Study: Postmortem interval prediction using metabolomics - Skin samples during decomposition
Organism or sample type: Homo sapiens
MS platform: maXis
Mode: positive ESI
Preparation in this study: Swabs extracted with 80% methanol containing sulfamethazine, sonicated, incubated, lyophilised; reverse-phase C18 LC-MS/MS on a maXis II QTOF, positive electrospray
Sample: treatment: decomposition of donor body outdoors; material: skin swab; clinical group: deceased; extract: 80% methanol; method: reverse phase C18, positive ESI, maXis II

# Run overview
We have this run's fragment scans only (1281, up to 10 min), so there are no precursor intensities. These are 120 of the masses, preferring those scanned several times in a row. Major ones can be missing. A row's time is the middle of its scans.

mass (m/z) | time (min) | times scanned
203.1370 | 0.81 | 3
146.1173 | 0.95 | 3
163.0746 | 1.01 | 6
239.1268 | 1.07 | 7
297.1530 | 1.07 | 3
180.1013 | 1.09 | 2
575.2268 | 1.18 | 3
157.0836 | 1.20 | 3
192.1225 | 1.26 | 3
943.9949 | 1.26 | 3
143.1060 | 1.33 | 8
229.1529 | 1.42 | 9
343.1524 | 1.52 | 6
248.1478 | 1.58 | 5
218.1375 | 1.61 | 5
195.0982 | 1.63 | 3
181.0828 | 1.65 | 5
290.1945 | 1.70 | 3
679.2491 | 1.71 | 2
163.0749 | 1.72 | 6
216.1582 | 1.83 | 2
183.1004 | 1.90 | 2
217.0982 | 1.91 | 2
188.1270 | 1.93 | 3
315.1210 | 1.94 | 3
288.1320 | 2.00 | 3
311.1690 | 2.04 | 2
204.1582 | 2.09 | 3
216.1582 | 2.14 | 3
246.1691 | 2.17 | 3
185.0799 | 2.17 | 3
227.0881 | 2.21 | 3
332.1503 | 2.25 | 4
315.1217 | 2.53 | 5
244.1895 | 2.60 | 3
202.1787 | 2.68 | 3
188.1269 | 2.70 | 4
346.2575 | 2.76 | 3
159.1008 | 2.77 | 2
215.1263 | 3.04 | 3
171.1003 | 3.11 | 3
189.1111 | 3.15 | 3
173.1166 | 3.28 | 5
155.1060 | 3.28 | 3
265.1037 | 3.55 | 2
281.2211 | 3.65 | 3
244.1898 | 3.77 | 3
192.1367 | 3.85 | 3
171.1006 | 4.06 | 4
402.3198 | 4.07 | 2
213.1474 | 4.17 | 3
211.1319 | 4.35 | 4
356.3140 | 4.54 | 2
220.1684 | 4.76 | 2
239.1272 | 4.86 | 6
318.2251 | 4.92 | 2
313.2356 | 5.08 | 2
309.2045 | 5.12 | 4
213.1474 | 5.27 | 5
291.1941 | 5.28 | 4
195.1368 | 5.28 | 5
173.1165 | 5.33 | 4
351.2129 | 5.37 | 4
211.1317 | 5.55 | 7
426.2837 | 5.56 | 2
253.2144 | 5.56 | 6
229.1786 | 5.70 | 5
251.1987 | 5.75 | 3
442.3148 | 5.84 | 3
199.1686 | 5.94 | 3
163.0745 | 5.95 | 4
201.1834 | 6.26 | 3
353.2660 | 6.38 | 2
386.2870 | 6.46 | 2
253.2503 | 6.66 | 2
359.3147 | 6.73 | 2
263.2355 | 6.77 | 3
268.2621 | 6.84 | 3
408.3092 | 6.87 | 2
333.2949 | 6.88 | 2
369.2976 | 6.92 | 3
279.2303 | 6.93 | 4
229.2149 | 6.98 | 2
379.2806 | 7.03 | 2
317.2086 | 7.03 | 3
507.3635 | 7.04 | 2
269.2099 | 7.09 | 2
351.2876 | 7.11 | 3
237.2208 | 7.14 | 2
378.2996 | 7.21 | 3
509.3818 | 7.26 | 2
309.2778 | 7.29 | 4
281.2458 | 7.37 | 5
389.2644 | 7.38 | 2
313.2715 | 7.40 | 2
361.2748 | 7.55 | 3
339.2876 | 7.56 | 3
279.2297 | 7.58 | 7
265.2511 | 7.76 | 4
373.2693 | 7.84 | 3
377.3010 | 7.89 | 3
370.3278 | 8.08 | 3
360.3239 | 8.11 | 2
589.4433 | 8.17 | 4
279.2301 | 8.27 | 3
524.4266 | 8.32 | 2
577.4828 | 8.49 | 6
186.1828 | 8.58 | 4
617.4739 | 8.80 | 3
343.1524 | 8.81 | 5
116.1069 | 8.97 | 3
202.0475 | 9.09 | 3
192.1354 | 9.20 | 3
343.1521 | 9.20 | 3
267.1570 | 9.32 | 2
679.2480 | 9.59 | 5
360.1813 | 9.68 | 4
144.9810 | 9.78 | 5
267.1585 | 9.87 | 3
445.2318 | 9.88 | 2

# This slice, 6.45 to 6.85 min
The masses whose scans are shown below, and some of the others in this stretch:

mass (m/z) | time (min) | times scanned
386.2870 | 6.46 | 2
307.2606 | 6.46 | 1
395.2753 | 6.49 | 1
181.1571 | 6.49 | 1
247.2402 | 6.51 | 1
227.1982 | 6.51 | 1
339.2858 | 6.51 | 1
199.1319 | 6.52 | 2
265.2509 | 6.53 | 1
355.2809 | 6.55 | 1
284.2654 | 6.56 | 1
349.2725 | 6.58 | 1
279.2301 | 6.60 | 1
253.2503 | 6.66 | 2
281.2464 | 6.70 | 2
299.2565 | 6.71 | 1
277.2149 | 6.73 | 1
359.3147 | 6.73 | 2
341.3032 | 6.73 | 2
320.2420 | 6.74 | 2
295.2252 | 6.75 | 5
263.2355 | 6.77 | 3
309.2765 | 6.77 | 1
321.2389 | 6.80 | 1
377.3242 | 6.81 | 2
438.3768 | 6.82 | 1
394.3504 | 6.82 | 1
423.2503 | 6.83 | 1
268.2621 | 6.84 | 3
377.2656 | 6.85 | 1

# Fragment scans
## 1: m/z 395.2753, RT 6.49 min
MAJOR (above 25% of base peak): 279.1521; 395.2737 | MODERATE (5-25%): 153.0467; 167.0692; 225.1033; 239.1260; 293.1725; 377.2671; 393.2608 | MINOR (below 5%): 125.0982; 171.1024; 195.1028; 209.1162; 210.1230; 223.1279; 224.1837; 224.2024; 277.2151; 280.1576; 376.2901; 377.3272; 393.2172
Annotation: Losses from the precursor: H2O to 377.2671.

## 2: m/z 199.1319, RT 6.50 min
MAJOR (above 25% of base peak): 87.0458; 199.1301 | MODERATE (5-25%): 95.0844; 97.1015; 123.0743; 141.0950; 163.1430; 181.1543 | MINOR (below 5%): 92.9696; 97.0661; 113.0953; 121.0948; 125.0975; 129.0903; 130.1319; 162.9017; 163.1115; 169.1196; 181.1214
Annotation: Losses from the precursor: H2O to 181.1214. Small ions: 97.1015 C7H13+.

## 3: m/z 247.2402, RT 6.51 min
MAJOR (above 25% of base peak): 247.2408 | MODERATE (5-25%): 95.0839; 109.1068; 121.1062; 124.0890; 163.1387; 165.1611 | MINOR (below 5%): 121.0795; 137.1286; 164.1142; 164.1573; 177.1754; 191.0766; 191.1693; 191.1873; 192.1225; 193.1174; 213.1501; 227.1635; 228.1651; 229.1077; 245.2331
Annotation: Best ion formula, uncertain: C18H31+. A better scan would help confirm this.

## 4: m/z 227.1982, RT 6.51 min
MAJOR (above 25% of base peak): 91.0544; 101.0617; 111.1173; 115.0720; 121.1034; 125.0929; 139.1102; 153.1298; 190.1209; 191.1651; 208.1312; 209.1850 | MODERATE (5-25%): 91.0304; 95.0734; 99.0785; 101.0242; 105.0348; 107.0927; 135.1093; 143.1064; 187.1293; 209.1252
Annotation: Composition C14H27O2+; not identified further. A better scan would help confirm this.

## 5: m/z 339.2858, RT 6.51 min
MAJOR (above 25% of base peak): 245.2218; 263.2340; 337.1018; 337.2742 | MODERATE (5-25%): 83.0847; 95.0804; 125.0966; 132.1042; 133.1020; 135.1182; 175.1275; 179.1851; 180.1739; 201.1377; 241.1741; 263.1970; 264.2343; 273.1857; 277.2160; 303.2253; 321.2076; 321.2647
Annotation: Composition C21H39O3+; not identified further. A better scan would help confirm this. Much of the strong signal is not assigned to this ion.

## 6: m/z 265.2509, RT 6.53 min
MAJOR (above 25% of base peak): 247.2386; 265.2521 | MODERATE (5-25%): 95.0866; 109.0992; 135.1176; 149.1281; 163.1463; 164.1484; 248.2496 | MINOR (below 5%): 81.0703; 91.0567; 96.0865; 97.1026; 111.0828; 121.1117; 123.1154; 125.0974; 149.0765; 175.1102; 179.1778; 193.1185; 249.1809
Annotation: Composition C18H33O+; not identified further. A better scan would help confirm this.

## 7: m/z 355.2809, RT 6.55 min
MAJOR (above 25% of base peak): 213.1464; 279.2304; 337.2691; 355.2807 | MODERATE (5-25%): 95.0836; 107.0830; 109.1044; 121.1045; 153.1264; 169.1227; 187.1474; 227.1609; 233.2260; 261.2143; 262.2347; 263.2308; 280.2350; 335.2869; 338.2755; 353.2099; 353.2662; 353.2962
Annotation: Best ion formula, uncertain: C21H39O4+. A better scan would help confirm this.

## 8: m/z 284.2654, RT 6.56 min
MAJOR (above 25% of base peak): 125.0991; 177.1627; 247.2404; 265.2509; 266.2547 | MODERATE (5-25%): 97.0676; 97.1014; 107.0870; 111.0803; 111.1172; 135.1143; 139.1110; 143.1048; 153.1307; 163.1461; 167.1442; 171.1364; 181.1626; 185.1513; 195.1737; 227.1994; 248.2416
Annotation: Best ion formula, uncertain: C18H35O2+. What was isolated is the M+1 isotope of that ion.

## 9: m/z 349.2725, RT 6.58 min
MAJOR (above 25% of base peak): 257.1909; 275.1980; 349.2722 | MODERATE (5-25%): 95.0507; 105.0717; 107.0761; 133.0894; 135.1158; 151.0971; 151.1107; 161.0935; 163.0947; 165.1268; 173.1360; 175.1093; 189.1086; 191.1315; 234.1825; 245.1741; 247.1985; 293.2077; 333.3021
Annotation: Best ion formula, uncertain: C22H37O3+.

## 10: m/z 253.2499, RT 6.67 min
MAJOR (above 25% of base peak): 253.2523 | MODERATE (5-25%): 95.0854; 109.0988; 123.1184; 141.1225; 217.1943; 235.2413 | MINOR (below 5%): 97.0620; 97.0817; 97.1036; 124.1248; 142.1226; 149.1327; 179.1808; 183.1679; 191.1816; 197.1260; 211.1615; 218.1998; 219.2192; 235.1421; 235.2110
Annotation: Best ion formula, uncertain: C17H33O+. A better scan would help confirm this.

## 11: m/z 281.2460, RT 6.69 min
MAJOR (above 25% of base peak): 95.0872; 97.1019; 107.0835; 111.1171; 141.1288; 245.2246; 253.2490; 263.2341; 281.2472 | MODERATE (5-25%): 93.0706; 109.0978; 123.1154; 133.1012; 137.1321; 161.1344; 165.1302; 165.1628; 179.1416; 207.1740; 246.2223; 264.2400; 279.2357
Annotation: Composition C18H33O2+; not identified further.
Peak formulas, by exact mass: 281.2472 C18H33O2+ (precursor); 245.2246 C18H29+ (2 H2O lost); 207.1740 C14H23O+ (C4H10O lost); 179.1416 C12H19O+ (C6H14O lost); 165.1628 C12H21+ (C6H12O2 lost); 141.1288 C9H17O+ (C9H16O lost); 137.1321 C10H17+ (C8H16O2 lost); 133.1012 C10H13+; 123.1154 C9H15+ (C9H18O2 lost); 111.1171 C8H15+ (C10H18O2 lost); 97.1019 C7H13+ (C11H20O2 lost); 95.0872 C7H11+ (C11H22O2 lost); 93.0706 C7H9+ (C11H24O2 lost)

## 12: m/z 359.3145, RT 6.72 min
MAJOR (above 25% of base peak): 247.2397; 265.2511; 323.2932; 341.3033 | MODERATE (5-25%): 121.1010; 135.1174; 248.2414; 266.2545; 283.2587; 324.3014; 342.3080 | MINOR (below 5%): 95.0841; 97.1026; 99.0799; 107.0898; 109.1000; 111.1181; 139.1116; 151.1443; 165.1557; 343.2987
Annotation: C21H43O4+; most likely C21H42O4 as [M+H]+. No structure assigned.
Peak formulas, by exact mass: 341.3033 C21H41O3+ (H2O lost); 323.2932 C21H39O2+ (2 H2O lost); 265.2511 C18H33O+; 247.2397 C18H31+; 135.1174 C10H15+; 121.1010 C9H13+; 95.0841 C7H11+

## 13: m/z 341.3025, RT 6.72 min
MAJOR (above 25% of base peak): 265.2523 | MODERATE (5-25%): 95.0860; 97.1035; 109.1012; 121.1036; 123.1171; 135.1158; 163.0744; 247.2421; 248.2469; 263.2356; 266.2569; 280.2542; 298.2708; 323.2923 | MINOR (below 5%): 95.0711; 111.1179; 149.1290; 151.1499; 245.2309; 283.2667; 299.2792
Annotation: Elutes with scan 12, and together they fit one molecule, C21H42O4, as [M+H]+ there and [M+H-H2O]+ here. The ion is then C21H41O3+.
Peak formulas, by exact mass: 323.2923 C21H39O2+ (H2O lost); 265.2523 C18H33O+ (C3H8O2 lost); 263.2356 C18H31O+; 247.2421 C18H31+; 151.1499 C11H19+ (C10H22O3 lost); 135.1158 C10H15+; 123.1171 C9H15+; 109.1012 C8H13+; 95.0860 C7H11+

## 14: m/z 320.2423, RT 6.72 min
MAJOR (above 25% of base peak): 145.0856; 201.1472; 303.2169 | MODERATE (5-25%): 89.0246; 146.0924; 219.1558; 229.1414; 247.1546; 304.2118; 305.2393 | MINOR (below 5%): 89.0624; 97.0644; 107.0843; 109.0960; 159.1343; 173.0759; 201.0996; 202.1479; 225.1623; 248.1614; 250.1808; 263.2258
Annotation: C16H34NO5+; most likely C16H30O5 as [M+NH4]+. No structure assigned.
Peak formulas, by exact mass: 304.2118 C15H30NO5+ (CH4 lost); 303.2169 C16H31O5+ (NH3 lost); 247.1546 C12H23O5+ (C4H11N lost); 201.1472 C11H21O3+ (C5H13NO2 lost); 145.0856 C7H13O3+ (C9H21NO2 lost); 89.0246 C3H5O3+

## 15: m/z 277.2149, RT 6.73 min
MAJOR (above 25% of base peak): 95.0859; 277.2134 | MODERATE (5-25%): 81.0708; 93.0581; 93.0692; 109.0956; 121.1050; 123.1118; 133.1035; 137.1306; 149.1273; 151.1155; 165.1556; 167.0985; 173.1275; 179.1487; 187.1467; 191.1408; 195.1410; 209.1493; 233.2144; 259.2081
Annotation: Best ion formula, uncertain: C18H29O2+.

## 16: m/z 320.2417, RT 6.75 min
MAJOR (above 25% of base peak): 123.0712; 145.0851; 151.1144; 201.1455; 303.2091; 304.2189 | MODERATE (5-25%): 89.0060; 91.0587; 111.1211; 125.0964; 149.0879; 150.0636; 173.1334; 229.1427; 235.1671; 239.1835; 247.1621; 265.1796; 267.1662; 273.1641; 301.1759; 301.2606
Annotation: Composition C16H34NO5+; not identified further. A better scan would help confirm this. Much of the strong signal is not assigned to this ion.

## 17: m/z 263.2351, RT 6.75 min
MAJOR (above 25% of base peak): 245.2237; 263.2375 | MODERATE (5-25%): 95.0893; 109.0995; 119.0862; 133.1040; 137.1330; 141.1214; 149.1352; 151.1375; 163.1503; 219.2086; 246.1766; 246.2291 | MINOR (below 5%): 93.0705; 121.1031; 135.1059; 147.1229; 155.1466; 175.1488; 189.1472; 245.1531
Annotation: Best ion formula, uncertain: C18H31O+.

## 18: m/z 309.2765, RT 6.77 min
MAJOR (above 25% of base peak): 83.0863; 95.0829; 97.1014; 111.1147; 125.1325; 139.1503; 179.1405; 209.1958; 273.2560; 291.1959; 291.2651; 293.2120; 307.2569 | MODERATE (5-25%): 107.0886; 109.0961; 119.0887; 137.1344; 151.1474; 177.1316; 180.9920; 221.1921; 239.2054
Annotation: Composition C20H37O2+; not identified further. Much of the strong signal is not assigned to this ion.

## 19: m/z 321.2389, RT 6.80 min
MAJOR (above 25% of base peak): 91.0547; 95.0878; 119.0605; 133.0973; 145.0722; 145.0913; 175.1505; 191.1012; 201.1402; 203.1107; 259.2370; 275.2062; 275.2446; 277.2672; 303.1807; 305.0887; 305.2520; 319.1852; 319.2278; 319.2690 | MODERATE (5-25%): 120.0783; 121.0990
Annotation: Best ion formula, uncertain: C18H34NaO3+. Another ion of the same compound would help confirm this. Much of the strong signal is not assigned to this ion.

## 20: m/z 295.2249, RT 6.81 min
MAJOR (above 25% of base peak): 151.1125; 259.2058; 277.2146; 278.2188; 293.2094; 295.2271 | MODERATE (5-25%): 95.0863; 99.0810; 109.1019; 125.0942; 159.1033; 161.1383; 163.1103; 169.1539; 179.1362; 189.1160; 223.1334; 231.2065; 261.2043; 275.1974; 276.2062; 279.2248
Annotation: Best ion formula, uncertain: C18H31O3+.
Peak formulas, by exact mass: 295.2271 C18H31O3+ (precursor); 277.2146 C18H29O2+ (H2O lost); 259.2058 C18H27O+ (2 H2O lost); 223.1334 C13H19O3+ (C5H12 lost); 163.1103 C11H15O+ (C7H16O2 lost); 159.1033 C8H15O3+ (C10H16 lost); 151.1125 C10H15O+ (C8H16O2 lost); 109.1019 C8H13+ (C10H18O3 lost); 99.0810 C6H11O+ (C12H20O2 lost); 95.0863 C7H11+

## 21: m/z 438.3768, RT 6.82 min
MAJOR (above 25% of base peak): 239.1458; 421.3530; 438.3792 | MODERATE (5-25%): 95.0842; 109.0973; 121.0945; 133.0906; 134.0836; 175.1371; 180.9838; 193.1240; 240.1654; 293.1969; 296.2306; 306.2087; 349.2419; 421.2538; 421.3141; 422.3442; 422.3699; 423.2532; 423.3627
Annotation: Best ion formula, uncertain: C23H52NO6+. A better scan would help confirm this. Much of the strong signal is not assigned to this ion.

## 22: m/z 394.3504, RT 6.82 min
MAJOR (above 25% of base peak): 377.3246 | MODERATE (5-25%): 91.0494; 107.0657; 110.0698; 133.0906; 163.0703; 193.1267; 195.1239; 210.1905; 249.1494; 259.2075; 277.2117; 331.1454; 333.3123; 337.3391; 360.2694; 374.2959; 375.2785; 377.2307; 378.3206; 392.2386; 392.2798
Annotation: Composition C21H48NO5+; not identified further. Class: Organooxygen compounds. A better scan would help confirm this.
Peak formulas, by exact mass: 378.3206 C20H44NO5+ (CH4 lost); 377.3246 C21H45O5+ (NH3 lost); 195.1239 C8H19O5+ (C13H29N lost)

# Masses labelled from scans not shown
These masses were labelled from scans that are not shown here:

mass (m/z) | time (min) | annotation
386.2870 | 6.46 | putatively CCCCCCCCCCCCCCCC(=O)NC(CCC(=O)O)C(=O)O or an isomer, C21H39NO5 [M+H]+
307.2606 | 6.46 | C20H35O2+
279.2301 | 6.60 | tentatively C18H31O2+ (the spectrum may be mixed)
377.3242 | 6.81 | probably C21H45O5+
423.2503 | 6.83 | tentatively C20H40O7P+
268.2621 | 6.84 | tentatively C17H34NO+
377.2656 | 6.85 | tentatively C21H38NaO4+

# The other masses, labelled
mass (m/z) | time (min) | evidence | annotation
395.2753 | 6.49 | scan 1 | unknown
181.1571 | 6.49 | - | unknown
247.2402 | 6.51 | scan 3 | tentatively C18H31+
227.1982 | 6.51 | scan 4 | probably C14H27O2+
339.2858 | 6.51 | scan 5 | probably C21H39O3+ (the spectrum may be mixed)
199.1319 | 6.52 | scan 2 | unknown
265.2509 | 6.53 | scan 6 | probably C18H33O+
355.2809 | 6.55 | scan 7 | tentatively C21H39O4+
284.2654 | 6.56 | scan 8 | perhaps an isotope peak of C18H35O2+
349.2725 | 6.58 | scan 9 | tentatively C22H37O3+
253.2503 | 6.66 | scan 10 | tentatively C17H33O+
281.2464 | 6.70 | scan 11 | C18H33O2+
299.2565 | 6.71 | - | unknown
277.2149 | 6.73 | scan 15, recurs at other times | tentatively C18H29O2+ (perhaps background, or a peak's tail)
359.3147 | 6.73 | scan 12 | probably C21H42O4 [M+H]+
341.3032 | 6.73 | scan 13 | C21H41O3+
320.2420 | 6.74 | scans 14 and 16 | probably C16H30O5 [M+NH4]+
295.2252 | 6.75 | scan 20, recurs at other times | tentatively C18H31O3+ (perhaps background, or a peak's tail)
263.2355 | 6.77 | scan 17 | tentatively C18H31O+
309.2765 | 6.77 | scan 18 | probably C20H37O2+ (the spectrum may be mixed)
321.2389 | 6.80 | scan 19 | tentatively C18H34NaO3+ (the spectrum may be mixed)
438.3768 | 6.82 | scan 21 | tentatively C23H52NO6+ (the spectrum may be mixed)
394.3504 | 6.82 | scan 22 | probably C21H48NO5+